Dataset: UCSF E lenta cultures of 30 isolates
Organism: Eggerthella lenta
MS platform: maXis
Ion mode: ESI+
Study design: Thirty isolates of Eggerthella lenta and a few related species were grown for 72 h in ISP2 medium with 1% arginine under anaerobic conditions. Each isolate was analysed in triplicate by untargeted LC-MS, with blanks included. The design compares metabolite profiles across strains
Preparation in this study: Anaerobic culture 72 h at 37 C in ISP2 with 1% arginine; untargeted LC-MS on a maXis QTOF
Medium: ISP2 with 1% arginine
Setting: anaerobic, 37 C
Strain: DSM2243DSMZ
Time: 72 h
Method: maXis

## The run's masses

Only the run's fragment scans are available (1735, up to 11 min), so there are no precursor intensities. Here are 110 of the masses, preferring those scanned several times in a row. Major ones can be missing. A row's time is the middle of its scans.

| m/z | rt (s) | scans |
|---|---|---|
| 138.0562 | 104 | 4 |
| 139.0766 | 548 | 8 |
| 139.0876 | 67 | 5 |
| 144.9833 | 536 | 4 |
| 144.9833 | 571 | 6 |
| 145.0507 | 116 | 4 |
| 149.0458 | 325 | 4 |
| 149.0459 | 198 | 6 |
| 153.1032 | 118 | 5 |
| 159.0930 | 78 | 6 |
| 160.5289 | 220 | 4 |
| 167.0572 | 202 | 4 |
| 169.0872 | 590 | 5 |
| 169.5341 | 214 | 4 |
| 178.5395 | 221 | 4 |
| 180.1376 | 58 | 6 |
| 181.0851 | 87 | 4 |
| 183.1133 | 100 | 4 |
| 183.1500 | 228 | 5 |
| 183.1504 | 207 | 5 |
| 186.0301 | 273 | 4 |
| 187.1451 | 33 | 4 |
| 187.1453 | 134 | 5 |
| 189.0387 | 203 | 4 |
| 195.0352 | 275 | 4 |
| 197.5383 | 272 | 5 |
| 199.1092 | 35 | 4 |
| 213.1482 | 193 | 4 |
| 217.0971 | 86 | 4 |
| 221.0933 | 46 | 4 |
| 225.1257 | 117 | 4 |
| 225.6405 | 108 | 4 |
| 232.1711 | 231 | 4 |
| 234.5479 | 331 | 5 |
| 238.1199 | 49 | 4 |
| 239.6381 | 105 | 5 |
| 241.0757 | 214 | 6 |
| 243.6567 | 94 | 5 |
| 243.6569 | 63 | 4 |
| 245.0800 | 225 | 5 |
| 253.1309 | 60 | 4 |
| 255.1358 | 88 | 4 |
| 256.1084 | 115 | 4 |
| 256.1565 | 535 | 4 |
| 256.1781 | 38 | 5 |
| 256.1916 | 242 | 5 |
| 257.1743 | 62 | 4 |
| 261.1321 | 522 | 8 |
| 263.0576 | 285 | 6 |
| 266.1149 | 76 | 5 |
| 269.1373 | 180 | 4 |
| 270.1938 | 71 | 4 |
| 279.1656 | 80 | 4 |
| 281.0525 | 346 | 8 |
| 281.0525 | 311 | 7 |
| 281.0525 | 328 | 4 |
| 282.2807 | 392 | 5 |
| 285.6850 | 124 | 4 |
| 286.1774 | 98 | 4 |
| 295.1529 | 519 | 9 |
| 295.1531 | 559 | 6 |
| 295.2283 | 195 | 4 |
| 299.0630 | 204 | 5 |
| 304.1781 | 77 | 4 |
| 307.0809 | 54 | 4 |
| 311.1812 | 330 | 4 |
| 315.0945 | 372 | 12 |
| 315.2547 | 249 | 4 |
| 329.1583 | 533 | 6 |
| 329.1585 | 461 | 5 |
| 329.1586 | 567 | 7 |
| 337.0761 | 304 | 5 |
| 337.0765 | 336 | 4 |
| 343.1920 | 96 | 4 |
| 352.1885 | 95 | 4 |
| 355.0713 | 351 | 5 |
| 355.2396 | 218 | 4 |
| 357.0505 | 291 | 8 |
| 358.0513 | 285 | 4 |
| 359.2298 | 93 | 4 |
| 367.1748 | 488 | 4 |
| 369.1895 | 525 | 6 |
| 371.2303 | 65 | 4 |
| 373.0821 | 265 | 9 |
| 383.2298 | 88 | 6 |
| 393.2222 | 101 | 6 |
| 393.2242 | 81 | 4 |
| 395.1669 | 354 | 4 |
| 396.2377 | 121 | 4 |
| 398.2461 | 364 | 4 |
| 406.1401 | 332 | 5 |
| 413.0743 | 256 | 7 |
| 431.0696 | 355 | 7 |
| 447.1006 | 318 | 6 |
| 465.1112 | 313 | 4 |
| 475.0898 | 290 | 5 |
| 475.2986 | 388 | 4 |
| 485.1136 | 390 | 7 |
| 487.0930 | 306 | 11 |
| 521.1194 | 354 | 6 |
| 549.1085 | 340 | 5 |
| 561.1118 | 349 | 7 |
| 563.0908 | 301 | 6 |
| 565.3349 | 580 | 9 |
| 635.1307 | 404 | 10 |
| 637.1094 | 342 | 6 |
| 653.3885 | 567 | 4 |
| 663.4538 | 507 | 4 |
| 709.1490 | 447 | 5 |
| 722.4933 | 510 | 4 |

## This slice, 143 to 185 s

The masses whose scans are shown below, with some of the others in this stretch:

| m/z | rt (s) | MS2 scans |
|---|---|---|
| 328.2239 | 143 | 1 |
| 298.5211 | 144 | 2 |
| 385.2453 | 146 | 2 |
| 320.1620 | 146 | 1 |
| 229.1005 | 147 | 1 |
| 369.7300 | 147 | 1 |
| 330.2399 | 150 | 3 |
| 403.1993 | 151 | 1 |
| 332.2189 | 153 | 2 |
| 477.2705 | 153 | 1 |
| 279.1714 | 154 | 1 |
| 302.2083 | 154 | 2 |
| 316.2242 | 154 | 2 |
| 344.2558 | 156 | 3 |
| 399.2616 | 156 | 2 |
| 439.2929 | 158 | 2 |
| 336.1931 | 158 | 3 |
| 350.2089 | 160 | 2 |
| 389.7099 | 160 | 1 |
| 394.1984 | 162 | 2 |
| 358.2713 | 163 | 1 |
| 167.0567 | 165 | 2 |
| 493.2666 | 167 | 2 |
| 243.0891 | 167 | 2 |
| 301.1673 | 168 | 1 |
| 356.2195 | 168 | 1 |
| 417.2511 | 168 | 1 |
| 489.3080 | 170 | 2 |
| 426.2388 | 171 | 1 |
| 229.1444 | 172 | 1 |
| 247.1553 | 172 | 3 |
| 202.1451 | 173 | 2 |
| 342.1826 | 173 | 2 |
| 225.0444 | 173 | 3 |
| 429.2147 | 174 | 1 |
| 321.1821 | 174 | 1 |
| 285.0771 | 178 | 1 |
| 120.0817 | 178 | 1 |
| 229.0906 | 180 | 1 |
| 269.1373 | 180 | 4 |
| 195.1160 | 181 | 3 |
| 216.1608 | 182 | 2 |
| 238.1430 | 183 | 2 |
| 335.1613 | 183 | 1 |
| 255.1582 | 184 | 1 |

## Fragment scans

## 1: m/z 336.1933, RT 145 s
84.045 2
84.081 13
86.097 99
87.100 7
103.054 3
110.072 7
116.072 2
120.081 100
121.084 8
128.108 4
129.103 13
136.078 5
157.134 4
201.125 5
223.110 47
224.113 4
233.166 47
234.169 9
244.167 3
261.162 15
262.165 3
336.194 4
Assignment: [M+H]+ of C17H25N3O4; a weak lead is Leu-Phe-Gly, CC(C)CC(N)C(=O)NC(Cc1ccccc1)C(=O)NCC(=O)O or something close to it.
Peak assignments:
233.166: C14H21N2O+
223.110: C14H13N3+•
129.103: C6H13N2O+
120.081: C8H10N+
110.072: C5H8N3+
86.097: C5H12N+
84.081: C5H10N+
Candidates for C17H25N3O4 [M+H]+, with the chance of each:
Leu-Phe-Gly, CC(C)CC(N)C(=O)NC(Cc1ccccc1)C(=O)NCC(=O)O 38%
Ile-Phe-Gly, CCC(C)C(N)C(=O)NC(Cc1ccccc1)C(=O)NCC(=O)O 7%
not listed 55%

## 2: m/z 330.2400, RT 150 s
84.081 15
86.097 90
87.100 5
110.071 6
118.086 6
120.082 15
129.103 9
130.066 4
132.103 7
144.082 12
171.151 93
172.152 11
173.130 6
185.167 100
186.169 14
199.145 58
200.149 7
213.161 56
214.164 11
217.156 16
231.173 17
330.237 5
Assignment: Likely formula C16H31N3O4 ([M+H]+, ion C16H32N3O4+).
Peak assignments:
330.237: precursor
231.173: C14H21N3+•
217.156: C10H21N2O3+
213.161: C11H21N2O2+
199.145: C10H19N2O2+
144.082: C10H10N+
132.103: C6H14NO2+
130.066: C9H8N+
129.103: C6H13N2O+
120.082: C8H10N+
118.086: C5H12NO2+
110.071: C5H8N3+
86.097: C5H12N+
84.081: C5H10N+
Candidates for C16H31N3O4 [M+H]+, with the chance of each:
Leu-Val-Val, CC(C)CC(N)C(=O)NC(C(=O)NC(C(=O)O)C(C)C)C(C)C 8%
Ile-Val-Val, CCC(C)C(N)C(=O)NC(C(=O)NC(C(=O)O)C(C)C)C(C)C 4%
not listed 88%

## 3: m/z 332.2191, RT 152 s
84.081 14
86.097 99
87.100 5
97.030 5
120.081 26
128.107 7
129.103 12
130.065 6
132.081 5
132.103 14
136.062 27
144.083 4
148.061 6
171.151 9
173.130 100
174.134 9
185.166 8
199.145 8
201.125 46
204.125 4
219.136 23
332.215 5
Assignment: Likely formula C15H29N3O5 ([M+H]+, ion C15H30N3O5+).
Peak assignments:
332.215: precursor
219.136: C12H17N3O+•
201.125: C12H15N3+•
199.145: C10H19N2O2+
148.061: C5H10NO4+
132.103: C6H14NO2+
132.081: C9H10N+
130.065: C9H8N+
129.103: C6H13N2O+
128.107: C7H14NO+
120.081: C8H10N+
97.030: C5H5O2+
86.097: C5H12N+
84.081: C5H10N+

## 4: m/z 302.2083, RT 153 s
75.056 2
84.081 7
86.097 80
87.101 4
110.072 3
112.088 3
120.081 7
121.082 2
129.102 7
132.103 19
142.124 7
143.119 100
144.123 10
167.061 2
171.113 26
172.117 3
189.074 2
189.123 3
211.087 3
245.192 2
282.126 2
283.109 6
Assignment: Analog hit: Gly-Ile | CCC(C)C(NC(=O)CN)C(=O)O | [M+H]+ | delta +113.0841 | +C6H11NO. That gives C14H27N3O4 ([M+H]+). Treat the relationship as a lead only.
Peak assignments:
189.123: C8H17N2O3+
171.113: C8H15N2O2+
143.119: C7H15N2O+
142.124: C8H16NO+
132.103: C6H14NO2+
129.102: C6H13N2O+
120.081: C8H10N+
110.072: C5H8N3+
86.097: C5H12N+
84.081: C5H10N+
75.056: C2H7N2O+

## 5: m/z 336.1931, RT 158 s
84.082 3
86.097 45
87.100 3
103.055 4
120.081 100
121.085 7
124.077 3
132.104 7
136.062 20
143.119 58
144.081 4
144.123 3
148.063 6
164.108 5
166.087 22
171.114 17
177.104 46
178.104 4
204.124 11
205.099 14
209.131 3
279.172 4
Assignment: [M+H]+ of C17H25N3O4; a weak lead is Gly-Leu-Phe, CC(C)CC(NC(=O)CN)C(=O)NC(Cc1ccccc1)C(=O)O or something close to it.
Peak assignments:
279.172: C15H23N2O3+
204.124: C9H18NO4+
171.114: C8H15N2O2+
166.087: C9H12NO2+
164.108: C10H14NO+
144.081: C10H10N+
120.081: C8H10N+
86.097: C5H12N+
Candidates for C17H25N3O4 [M+H]+, with the chance of each:
Gly-Leu-Phe, CC(C)CC(NC(=O)CN)C(=O)NC(Cc1ccccc1)C(=O)O 29%
Gly-Phe-Leu, CC(C)CC(NC(=O)C(Cc1ccccc1)NC(=O)CN)C(=O)O 5%
Gly-Phe-Ile, CCC(C)C(NC(=O)C(Cc1ccccc1)NC(=O)CN)C(=O)O 5%
Gly-Ile-Phe, CCC(C)C(NC(=O)CN)C(=O)NC(Cc1ccccc1)C(=O)O 5%
not listed 56%

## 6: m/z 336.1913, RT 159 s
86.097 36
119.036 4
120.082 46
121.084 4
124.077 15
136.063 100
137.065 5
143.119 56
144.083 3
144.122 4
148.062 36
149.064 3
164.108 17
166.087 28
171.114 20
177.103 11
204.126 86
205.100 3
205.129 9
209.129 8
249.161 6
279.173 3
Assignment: Likely formula C17H25N3O4 ([M+H]+, ion C17H26N3O4+).
Peak assignments:
249.161: C14H21N2O2+
209.129: C11H17N2O2+
204.126: C12H16N2O+•
177.103: C10H13N2O+
171.114: C8H15N2O2+
166.087: C9H12NO2+
164.108: C10H14NO+
143.119: C7H15N2O+
136.063: C7H8N2O+•
124.077: C7H10NO+
120.082: C8H10N+
86.097: C5H12N+
Candidates for C17H25N3O4 [M+H]+, with the chance of each:
Gly-Leu-Phe, CC(C)CC(NC(=O)CN)C(=O)NC(Cc1ccccc1)C(=O)O 9%
Gly-Phe-Leu, CC(C)CC(NC(=O)C(Cc1ccccc1)NC(=O)CN)C(=O)O 4%
not listed 87%

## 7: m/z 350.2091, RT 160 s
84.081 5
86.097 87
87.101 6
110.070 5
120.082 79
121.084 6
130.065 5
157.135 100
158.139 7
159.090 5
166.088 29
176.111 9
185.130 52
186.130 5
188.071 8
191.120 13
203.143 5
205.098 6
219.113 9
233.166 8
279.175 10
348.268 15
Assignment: [M+H]+ of C18H27N3O4; a weak lead is Ala-Leu-Phe, CC(C)CC(NC(=O)C(C)N)C(=O)NC(Cc1ccccc1)C(=O)O or something close to it.
Peak assignments:
279.175: C18H21N3+•
233.166: C14H21N2O+
219.113: C12H15N2O2+
205.098: C11H13N2O2+
203.143: C14H19O+
188.071: C11H10NO2+
185.130: C9H17N2O2+
157.135: C8H17N2O+
130.065: C9H8N+
120.082: C8H10N+
86.097: C5H12N+
84.081: C5H10N+
Candidates for C18H27N3O4 [M+H]+, with the chance of each:
Ala-Leu-Phe, CC(C)CC(NC(=O)C(C)N)C(=O)NC(Cc1ccccc1)C(=O)O 40%
Ala-Ile-Phe, CCC(C)C(NC(=O)C(C)N)C(=O)NC(Cc1ccccc1)C(=O)O 4%
Ala-Phe-Leu, CC(C)CC(NC(=O)C(Cc1ccccc1)NC(=O)C(C)N)C(=O)O 3%
not listed 53%

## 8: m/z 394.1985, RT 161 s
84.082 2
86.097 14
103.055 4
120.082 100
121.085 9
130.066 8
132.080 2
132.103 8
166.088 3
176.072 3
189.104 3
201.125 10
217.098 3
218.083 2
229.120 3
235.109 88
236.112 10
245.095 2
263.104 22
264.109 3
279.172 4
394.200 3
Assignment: [M+H]+ of C19H27N3O6; a weak lead is Leu-Phe-Asp, CC(C)CC(N)C(=O)NC(Cc1ccccc1)C(=O)NC(CC(=O)O)C(=O)O or something close to it.
Peak assignments:
394.200: precursor
263.104: C13H15N2O4+
235.109: C12H15N2O3+
201.125: C12H15N3+•
132.103: C6H14NO2+
120.082: C8H10N+
86.097: C5H12N+

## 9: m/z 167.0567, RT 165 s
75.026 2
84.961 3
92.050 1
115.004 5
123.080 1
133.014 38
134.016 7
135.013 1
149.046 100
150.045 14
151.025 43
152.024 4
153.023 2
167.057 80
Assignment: Tentative composition C6H15OS2+. This ion alone may not settle the call.
Peak assignments:
167.057: precursor
151.025: C5H11OS2+
149.046: C6H13S2+
133.014: C5H9S2+

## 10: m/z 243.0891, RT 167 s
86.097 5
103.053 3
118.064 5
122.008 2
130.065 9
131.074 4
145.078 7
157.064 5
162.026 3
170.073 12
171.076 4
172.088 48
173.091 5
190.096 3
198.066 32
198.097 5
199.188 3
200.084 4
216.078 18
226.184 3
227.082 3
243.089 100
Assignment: [M+H]+ of C12H10N4O2, probably lumichrome, Cc1cc2nc3[nH]c(=O)[nH]c(=O)c3nc2cc1C. Likely class: Pteridines and derivatives.
Peak assignments:
243.089: precursor
216.078: C11H10N3O2+
198.066: C11H8N3O+
172.088: C10H10N3+
130.065: C9H8N+
Candidates for C12H10N4O2 [M+H]+, with the chance of each:
lumichrome, Cc1cc2nc3[nH]c(=O)[nH]c(=O)c3nc2cc1C 89%
not listed 11%

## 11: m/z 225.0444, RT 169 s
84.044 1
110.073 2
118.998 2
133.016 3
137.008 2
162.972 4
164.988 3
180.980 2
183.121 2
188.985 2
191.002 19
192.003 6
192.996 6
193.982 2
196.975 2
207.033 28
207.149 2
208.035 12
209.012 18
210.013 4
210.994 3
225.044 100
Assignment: Tentative composition C16H5N2+. May be an in-source fragment.

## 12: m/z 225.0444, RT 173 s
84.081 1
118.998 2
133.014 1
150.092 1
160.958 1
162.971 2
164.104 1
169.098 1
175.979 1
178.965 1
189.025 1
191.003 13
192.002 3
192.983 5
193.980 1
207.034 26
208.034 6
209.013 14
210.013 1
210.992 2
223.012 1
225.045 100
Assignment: Tentative composition C16H5N2+. May be an in-source fragment.

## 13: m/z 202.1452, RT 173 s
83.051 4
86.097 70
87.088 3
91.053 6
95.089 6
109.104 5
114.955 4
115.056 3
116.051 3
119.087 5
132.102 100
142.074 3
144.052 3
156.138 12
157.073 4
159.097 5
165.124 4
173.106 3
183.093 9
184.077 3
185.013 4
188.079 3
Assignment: Likely formula C10H19NO3 ([M+H]+, ion C10H20NO3+). Likely class: Carboxylic acids and derivatives. A better scan would help confirm this.
Peak assignments:
156.138: C9H18NO+
132.102: C6H14NO2+
86.097: C5H12N+

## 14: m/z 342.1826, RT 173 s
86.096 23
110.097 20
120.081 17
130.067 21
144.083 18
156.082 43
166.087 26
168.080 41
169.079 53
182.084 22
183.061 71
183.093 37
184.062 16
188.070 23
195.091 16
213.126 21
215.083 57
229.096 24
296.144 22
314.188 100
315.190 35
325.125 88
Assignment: Ion formula C19H24N3O3+; adduct and structure open. A better scan would help confirm this.

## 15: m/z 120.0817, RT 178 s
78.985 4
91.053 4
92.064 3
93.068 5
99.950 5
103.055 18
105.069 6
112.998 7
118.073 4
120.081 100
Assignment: Ion formula C8H10N+; adduct and structure open.

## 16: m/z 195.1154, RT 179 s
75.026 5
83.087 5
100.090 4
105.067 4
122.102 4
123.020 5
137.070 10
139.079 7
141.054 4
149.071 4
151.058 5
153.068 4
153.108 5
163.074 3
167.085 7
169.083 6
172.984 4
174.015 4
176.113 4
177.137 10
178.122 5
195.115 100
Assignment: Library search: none. No formula scored well. Losses from the precursor: C2H4 to 167.085, C3H6 to 153.068.

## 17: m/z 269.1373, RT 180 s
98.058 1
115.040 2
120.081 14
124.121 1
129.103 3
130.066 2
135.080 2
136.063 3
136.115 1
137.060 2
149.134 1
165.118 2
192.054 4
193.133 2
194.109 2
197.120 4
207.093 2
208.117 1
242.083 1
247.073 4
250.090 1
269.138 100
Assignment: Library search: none. No formula scored well. Low-mass fragments fit 130.066 C9H8N+, 129.103 C6H13N2O+, 120.081 C8H10N+.

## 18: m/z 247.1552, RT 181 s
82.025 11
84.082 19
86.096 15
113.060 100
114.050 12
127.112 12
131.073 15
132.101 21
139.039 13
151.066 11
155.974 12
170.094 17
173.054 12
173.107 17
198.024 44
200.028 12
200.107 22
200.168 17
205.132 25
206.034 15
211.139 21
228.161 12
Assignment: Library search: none. No formula scored well. Low-mass fragments fit 173.107 C11H13N2+, 113.060 C6H9O2+, 86.096 C5H12N+.

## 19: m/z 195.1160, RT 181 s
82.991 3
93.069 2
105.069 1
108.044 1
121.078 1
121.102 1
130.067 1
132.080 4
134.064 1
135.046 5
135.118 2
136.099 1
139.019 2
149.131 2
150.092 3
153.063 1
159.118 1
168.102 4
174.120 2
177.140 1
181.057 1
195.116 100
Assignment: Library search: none. No formula scored well. Low-mass fragments fit 121.102 C9H13+, 105.069 C8H9+.

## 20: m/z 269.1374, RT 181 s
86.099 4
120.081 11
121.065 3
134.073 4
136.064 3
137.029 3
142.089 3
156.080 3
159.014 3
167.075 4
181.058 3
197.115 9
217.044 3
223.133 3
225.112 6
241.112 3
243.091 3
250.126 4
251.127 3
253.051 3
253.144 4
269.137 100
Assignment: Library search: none. No formula scored well. Losses from the precursor: H2O to 251.127, CH2O2 to 223.133. Low-mass fragments fit 156.080 C11H10N+, 120.081 C8H10N+.

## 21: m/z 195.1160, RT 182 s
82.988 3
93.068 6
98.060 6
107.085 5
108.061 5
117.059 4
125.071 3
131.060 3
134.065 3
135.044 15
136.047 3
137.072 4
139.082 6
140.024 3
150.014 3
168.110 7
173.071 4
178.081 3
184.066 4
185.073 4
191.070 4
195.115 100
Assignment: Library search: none. No formula scored well.

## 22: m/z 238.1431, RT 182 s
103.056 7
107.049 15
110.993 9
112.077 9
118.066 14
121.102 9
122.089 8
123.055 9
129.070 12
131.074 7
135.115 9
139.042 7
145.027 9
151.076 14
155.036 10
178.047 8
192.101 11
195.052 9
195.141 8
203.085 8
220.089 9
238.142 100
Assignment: Tentative composition C11H21NNaO3+. This ion alone may not settle the call.

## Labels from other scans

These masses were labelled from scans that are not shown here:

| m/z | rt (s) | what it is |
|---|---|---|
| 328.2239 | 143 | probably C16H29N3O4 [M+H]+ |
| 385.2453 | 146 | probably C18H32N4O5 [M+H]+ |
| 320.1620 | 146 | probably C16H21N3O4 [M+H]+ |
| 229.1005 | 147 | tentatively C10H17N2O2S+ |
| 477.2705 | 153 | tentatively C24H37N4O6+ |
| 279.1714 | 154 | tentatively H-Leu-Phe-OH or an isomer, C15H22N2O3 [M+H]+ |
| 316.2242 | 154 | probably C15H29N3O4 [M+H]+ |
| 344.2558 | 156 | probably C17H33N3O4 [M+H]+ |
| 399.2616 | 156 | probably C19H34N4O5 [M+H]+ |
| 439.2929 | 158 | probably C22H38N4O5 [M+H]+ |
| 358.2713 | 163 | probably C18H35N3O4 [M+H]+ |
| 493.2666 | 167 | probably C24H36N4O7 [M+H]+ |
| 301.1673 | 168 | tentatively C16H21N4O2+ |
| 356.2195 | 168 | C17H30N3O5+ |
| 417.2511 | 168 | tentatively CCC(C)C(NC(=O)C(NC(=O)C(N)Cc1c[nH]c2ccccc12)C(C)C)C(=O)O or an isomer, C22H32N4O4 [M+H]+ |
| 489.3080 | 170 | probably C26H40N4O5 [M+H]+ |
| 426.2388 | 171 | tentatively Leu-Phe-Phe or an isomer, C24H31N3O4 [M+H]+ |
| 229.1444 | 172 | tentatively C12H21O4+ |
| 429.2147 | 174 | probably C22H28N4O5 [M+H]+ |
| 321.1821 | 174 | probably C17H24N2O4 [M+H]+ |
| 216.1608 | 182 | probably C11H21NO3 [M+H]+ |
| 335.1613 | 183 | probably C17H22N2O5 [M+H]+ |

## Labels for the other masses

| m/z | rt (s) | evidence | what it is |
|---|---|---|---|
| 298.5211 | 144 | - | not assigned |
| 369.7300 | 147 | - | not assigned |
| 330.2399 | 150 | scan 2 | probably C16H31N3O4 [M+H]+ |
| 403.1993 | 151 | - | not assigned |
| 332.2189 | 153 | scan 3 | probably C15H29N3O5 [M+H]+ |
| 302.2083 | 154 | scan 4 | probably C14H27N3O4 [M+H]+ |
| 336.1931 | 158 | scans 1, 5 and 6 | tentatively Leu-Phe-Gly or an isomer, C17H25N3O4 [M+H]+ |
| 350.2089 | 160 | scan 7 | tentatively Ala-Leu-Phe or an isomer, C18H27N3O4 [M+H]+ |
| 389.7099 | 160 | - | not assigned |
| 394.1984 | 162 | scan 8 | tentatively Leu-Phe-Asp or an isomer, C19H27N3O6 [M+H]+ |
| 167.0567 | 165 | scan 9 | tentatively C6H15OS2+ |
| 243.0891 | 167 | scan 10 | likely lumichrome, C12H10N4O2 [M+H]+ |
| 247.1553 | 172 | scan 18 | not assigned |
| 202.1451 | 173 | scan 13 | probably C10H19NO3 [M+H]+ |
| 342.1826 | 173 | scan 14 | probably C19H24N3O3+ |
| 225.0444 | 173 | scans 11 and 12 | tentatively C16H5N2+ |
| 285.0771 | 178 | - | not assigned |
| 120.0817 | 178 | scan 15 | probably C8H10N+ |
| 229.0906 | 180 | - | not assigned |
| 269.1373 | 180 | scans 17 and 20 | not assigned |
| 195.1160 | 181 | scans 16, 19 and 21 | not assigned |
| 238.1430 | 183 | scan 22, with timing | probably [M+Na]+ of the molecule that gives 216.1608 (C11H21NO3) |
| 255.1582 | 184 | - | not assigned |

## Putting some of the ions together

- At 182 s, 2 masses probably come from one molecule, C11H21NO3: 216.1608 [M+H]+ and 238.1430 [M+Na]+.